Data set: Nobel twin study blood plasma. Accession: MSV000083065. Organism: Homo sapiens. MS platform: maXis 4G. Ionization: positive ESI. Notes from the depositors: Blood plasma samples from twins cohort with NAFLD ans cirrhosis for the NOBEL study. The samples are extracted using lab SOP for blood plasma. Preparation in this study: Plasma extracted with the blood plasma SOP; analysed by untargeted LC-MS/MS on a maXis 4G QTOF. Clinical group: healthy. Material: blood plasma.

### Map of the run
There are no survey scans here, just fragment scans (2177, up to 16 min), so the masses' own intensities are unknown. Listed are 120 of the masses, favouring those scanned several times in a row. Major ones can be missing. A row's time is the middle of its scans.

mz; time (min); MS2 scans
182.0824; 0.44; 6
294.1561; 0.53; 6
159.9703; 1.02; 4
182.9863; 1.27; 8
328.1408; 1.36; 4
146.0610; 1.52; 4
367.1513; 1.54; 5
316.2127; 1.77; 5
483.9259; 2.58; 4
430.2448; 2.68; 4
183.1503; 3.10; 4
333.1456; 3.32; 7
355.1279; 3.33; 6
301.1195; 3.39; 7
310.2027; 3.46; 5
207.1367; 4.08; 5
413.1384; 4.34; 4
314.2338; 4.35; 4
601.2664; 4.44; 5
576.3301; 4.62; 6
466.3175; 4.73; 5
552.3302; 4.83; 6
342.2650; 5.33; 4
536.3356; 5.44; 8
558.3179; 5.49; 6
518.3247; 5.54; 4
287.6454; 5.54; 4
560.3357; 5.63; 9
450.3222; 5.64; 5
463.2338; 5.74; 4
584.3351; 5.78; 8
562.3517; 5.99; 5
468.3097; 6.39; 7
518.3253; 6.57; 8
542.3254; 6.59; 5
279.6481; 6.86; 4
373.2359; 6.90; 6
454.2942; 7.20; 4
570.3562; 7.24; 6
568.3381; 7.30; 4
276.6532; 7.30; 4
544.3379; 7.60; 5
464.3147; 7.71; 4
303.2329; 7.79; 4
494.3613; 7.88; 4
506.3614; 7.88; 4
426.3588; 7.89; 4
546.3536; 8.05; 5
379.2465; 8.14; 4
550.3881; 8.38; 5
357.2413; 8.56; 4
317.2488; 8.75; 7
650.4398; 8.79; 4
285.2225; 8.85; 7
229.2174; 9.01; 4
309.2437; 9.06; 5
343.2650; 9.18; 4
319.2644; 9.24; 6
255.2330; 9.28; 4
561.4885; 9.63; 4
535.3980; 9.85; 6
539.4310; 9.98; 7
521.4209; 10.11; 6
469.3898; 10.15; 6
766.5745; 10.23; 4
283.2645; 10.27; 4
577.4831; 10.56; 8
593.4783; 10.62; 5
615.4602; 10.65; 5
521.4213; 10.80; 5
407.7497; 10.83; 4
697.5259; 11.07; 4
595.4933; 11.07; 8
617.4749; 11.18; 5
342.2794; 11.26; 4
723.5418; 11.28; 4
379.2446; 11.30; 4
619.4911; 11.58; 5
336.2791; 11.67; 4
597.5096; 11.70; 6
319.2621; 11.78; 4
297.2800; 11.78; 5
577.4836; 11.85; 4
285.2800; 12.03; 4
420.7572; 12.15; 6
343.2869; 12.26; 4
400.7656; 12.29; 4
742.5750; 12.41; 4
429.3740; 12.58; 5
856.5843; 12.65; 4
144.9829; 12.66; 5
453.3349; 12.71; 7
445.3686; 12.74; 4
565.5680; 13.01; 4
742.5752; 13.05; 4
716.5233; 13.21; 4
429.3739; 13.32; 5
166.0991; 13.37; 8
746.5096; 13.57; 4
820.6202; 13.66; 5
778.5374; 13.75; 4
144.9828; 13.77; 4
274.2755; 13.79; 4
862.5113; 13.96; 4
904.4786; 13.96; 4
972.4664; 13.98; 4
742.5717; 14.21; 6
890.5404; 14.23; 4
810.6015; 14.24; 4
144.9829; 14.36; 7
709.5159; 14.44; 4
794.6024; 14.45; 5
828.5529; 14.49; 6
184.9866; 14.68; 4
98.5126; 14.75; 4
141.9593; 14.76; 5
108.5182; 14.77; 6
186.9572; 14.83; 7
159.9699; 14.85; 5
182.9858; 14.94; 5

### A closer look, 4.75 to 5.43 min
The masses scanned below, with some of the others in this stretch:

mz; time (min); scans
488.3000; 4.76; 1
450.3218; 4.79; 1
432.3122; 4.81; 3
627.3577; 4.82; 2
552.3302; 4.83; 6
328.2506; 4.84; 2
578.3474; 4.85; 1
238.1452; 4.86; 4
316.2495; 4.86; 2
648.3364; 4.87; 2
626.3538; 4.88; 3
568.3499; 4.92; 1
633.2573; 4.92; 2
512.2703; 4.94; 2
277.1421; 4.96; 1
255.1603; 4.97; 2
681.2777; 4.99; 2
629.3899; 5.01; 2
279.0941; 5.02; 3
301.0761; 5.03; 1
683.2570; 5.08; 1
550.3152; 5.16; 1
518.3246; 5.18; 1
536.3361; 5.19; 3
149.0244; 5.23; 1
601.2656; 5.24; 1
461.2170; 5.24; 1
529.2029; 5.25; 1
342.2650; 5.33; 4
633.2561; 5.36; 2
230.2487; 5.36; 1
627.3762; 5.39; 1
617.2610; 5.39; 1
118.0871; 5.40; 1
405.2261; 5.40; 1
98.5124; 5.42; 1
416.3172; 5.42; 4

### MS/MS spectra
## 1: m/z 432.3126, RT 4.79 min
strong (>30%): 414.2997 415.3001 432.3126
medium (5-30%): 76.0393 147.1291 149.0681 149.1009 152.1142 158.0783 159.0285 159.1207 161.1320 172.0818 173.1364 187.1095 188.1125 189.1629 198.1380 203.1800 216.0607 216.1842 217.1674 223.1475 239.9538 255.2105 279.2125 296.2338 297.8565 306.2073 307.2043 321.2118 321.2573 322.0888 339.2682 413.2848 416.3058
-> Ion formula C26H42NO4+; adduct and structure open. Confidence 1.00.
Peaks:
  76.0393 C2H6NO2+
  203.1800 C15H23+
  255.2105 C19H27+
  306.2073 C18H28NO3+
  321.2573 C24H33+
  339.2682 C24H35O+
  414.2997 C26H40NO3+
  432.3126 C26H42NO4+ precursor

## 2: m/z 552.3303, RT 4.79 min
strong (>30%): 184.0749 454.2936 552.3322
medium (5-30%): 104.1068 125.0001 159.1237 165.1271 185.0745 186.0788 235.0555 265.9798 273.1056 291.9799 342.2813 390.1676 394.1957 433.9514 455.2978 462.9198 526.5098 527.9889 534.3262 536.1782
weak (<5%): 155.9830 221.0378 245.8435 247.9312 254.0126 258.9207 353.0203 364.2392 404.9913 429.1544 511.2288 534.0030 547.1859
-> Ion formula C26H51NO9P+; adduct and structure open. Confidence 0.98.
Peaks:
  104.1068 C5H14NO+
  125.0001 C2H6O4P+
  184.0749 C5H15NO4P+
  221.0378 C11H10O3P+
  342.2813 C23H36NO+
  454.2936 C21H45NO7P+
  552.3322 C26H51NO9P+ precursor

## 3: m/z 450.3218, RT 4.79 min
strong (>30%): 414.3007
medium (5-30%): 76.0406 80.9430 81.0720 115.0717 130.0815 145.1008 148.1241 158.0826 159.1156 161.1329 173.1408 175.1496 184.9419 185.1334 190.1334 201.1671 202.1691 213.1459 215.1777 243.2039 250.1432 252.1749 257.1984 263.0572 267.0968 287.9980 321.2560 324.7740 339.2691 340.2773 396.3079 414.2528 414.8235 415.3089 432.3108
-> [M+H]+ of C26H43NO5; best candidate, uncertain: glycodeoxycholic acid, CC(CCC(=O)NCC(=O)O)C1CCC2C3CCC4CC(O)CCC4(C)C3CC(O)C12C. Confidence 0.58. Class: Steroids and steroid derivatives.
Peaks:
  76.0406 C2H6NO2+
  158.0826 C7H12NO3+
  161.1329 C12H17+
  175.1496 C13H19+
  185.1334 C14H17+
  339.2691 C24H35O+
  340.2773 C24H36O+•
  414.3007 C26H40NO3+
  415.3089 C26H41NO3+•
  432.3108 C26H42NO4+
Possible structures for C26H43NO5 [M+H]+ (probability):
  glycodeoxycholic acid, CC(CCC(=O)NCC(=O)O)C1CCC2C3CCC4CC(O)CCC4(C)C3CC(O)C12C 0.58
  Glycohyodeoxycholic acid, CC(CCC(=O)NCC(=O)O)C1CCC2C3CC(O)C4CC(O)CCC4(C)C3CCC12C 0.04
  none of these 0.38

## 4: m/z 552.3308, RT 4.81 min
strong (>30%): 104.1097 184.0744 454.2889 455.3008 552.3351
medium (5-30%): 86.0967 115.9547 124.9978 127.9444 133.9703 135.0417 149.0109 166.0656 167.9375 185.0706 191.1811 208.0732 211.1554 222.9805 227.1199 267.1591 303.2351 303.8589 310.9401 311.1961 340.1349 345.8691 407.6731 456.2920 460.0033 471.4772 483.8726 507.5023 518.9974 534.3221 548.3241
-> Ion formula C26H51NO9P+; adduct and structure open. Confidence 0.95.
Peaks:
  86.0967 C5H12N+
  166.0656 C12H8N+
  184.0744 C5H15NO4P+
  191.1811 C14H23+
  208.0732 C7H15NO4P+
  267.1591 C15H23O4+
  303.2351 C20H31O2+
  454.2889 C25H43O5P+•
  534.3221 C26H49NO8P+
  552.3351 C26H51NO9P+ precursor

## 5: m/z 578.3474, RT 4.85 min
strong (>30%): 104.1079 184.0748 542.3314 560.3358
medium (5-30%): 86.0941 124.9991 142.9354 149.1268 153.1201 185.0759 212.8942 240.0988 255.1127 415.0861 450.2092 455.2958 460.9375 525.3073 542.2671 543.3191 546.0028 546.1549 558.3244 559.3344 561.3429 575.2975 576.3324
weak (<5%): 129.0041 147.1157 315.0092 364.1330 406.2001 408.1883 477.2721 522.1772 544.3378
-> Probably PC 20:2;O, C28H52NO9P, as [M+H]+. Confidence 0.73.
Peaks:
  104.1079 C5H14NO+
  184.0748 C5H15NO4P+
  406.2001 C18H33NO7P+
  455.2958 C25H44O5P+
  560.3358 C28H51NO8P+
  561.3429 C28H52NO8P+•

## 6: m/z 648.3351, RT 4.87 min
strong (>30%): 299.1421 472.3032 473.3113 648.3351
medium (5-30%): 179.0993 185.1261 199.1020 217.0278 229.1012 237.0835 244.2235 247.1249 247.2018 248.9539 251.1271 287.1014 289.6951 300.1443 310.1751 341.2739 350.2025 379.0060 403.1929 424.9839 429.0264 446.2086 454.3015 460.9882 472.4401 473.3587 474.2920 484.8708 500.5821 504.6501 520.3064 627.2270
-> Ion C32H51NNaO11+, likely [M+Na]+ of C32H51NO11; structure open. A better scan would help confirm this. Confidence 0.73.
Peaks:
  251.1271 C12H20NaO4+
  341.2739 C23H35NO+•
  454.3015 C21H44NO9+
  474.2920 C20H44NO11+
  648.3351 C32H51NNaO11+ precursor

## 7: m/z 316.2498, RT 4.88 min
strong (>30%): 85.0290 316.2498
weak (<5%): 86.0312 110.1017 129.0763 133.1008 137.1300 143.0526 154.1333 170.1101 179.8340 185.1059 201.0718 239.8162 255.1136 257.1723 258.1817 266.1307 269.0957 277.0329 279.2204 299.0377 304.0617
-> Ion formula C17H34NO4+; adduct and structure open. Confidence 0.94. Class: Fatty Acyls.
Peaks:
  85.0290 C4H5O2+
  133.1008 C10H13+
  316.2498 C17H34NO4+ precursor

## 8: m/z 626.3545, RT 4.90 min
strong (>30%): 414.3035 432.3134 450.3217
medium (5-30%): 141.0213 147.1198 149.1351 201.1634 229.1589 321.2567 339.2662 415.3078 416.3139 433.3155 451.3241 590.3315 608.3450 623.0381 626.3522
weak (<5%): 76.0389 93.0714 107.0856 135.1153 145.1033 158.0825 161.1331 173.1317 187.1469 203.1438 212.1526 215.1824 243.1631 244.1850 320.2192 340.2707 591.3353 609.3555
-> Elutes with scan 6, and the two masses fit one molecule, C32H51NO11, as [M+Na]+ there and [M+H]+ here. That would make the ion C32H52NO11+.
Peaks:
  107.0856 C8H11+
  161.1331 C12H17+
  203.1438 C14H19O+
  229.1589 C16H21O+
  414.3035 C26H40NO3+
  432.3134 C26H42NO4+
  450.3217 C26H44NO5+
  590.3315 C32H48NO9+
  608.3450 C32H50NO10+
  626.3522 C32H52NO11+ precursor
Possible structures for C32H51NO11 [M+H]+ (probability):
  Glycochenodeoxycholic acid 3-glucuronide, CC(CCC(=O)NCC(=O)O)C1CCC2C3C(O)CC4CC(OC5OC(C(=O)O)C(O)C(O)C5O)CCC4(C)C3CCC12C 0.14
  CC(CCC(=O)NCC(=O)O)C1CCC2C3CCC4CC(OC5OC(C(=O)O)C(O)C(O)C5O)CCC4(C)C3CC(O)C12C (in silico) 0.08
  none of these 0.78

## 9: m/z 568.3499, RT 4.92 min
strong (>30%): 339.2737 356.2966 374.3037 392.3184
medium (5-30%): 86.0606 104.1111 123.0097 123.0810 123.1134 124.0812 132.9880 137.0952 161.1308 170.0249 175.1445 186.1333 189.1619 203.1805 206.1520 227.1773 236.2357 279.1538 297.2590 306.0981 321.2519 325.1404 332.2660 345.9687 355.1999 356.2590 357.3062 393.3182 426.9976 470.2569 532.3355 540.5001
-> Best ion formula, uncertain: C30H50NO9+. Confidence 0.83.
Peaks:
  86.0606 C4H8NO+
  123.0810 C8H11O+
  203.1805 C15H23+
  297.2590 C22H33+
  306.0981 C15H16NO6+
  356.2590 C23H34NO2+
  356.2966 C24H38NO+
  357.3062 C24H39NO+•
  392.3184 C24H42NO3+
  393.3182 C28H41O+
  470.2569 C27H36NO6+

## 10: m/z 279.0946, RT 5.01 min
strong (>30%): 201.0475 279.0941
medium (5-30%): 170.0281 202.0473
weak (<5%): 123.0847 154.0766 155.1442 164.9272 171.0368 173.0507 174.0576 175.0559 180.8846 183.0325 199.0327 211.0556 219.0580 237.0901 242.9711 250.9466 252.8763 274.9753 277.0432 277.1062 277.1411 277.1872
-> Triphenylphosphine oxide, O=P(c1ccccc1)(c1ccccc1)c1ccccc1; C18H15OP, [M+H]+. No standard was run. Confidence 0.92. Class: Benzene and substituted derivatives.
Peaks:
  201.0475 C12H10OP+
  279.0941 C18H16OP+ precursor
Possible structures for C18H15OP [M+H]+ (probability):
  Triphenylphosphine oxide, O=P(c1ccccc1)(c1ccccc1)c1ccccc1 0.92
  none of these 0.08

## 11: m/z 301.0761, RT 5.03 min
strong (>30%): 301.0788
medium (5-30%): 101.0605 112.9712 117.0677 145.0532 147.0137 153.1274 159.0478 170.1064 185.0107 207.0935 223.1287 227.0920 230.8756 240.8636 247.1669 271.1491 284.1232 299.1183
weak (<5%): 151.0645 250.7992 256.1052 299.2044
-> Comes out with scan 10, and the two masses fit one molecule, C18H15OP, as [M+H]+ there and [M+Na]+ here. The ion is then C18H15NaOP+.

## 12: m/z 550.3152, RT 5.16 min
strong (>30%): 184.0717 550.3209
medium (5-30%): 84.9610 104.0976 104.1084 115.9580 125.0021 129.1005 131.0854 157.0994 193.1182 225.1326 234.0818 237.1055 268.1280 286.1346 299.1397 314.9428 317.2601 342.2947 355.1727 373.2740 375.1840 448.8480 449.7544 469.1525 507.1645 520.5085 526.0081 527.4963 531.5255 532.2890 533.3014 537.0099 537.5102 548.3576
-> Small ions: 131.0854 C10H11+, 104.1084 C5H14NO+.

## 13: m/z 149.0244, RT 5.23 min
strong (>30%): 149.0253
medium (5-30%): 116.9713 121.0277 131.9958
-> Ion formula C8H5O3+; adduct and structure open. A better scan would help confirm this.

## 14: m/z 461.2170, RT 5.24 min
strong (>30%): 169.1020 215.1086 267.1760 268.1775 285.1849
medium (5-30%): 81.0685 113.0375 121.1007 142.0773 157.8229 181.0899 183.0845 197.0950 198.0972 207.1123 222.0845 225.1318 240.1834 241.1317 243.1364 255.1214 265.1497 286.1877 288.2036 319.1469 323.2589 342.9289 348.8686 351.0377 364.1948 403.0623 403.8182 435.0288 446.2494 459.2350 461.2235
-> Ion formula C25H33O8+; adduct and structure open.

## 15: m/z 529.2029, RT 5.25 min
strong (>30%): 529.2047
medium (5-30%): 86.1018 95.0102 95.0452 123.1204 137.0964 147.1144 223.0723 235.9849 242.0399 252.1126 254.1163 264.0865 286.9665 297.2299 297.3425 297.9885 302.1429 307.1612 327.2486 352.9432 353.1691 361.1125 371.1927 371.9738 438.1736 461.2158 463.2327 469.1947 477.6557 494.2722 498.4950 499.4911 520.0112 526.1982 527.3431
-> Best ion formula, uncertain: C26H34NaO10+. A better scan would help confirm this.

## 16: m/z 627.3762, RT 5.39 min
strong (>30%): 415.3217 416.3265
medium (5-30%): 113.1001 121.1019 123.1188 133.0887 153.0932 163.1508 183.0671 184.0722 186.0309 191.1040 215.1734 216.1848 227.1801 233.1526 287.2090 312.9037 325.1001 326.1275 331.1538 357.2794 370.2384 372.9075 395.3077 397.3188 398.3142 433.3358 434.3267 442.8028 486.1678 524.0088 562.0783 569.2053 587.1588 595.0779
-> Best ion formula, uncertain: C33H55O11+. A better scan would help confirm this.

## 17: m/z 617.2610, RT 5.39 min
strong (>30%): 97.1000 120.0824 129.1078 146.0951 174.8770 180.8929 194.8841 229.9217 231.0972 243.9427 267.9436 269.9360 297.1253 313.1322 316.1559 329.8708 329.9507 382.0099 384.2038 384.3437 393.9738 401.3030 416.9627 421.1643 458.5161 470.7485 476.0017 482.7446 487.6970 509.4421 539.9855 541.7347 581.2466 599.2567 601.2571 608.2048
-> Best ion formula, uncertain: C33H37N4O8+. A better scan would help confirm this. Some main peaks are unassigned, so the spectrum may be mixed.

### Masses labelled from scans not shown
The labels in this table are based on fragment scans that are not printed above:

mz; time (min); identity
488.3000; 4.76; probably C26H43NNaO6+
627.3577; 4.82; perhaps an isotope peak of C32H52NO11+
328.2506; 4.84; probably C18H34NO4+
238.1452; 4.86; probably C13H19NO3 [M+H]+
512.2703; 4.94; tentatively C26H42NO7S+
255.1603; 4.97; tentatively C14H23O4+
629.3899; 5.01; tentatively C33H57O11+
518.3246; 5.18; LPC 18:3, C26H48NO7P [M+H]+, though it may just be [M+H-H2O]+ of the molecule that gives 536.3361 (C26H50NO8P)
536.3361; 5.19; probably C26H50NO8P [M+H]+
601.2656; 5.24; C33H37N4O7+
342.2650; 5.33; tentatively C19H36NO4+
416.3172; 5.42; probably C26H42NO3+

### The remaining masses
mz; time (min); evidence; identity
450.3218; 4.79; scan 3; tentatively glycodeoxycholic acid, C26H43NO5 [M+H]+
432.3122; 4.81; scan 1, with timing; probably [M+H-H2O]+ of the molecule that gives 450.3218 (tentatively glycodeoxycholic acid)
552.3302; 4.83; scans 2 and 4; C26H51NO9P+
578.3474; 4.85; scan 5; likely PC 20:2;O, C28H52NO9P [M+H]+
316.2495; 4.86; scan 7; C17H34NO4+
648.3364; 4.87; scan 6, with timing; probably [M+Na]+ of the molecule that gives 626.3538 (C32H51NO11)
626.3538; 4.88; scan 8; probably C32H51NO11 [M+H]+
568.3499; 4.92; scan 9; tentatively C30H50NO9+
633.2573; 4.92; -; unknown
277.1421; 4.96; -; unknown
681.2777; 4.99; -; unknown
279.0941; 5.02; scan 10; Triphenylphosphine oxide, C18H15OP [M+H]+, usually a lab contaminant
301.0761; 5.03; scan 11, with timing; probably [M+Na]+ of the molecule that gives 279.0941 (Triphenylphosphine oxide), usually a lab contaminant
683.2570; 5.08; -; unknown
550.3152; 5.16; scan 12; unknown
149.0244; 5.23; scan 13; probably C8H5O3+
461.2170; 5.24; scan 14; probably C25H33O8+
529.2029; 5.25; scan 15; tentatively C26H34NaO10+
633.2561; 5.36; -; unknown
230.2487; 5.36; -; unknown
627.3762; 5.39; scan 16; tentatively C33H55O11+
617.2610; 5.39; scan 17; tentatively C33H37N4O8+ (the spectrum may be mixed)
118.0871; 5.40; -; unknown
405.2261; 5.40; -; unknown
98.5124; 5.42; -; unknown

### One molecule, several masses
- At 4.79 min, 2 masses probably come from one molecule, tentatively glycodeoxycholic acid (C26H43NO5): 450.3218 [M+H]+ and 432.3122 [M+H-H2O]+.
- At 4.88 min, 2 masses probably come from one molecule, C32H51NO11: 626.3538 [M+H]+ and 648.3364 [M+Na]+.
- At 5.02 min, 2 masses probably come from one molecule, Triphenylphosphine oxide (C18H15OP), usually a lab contaminant: 279.0941 [M+H]+ and 301.0761 [M+Na]+.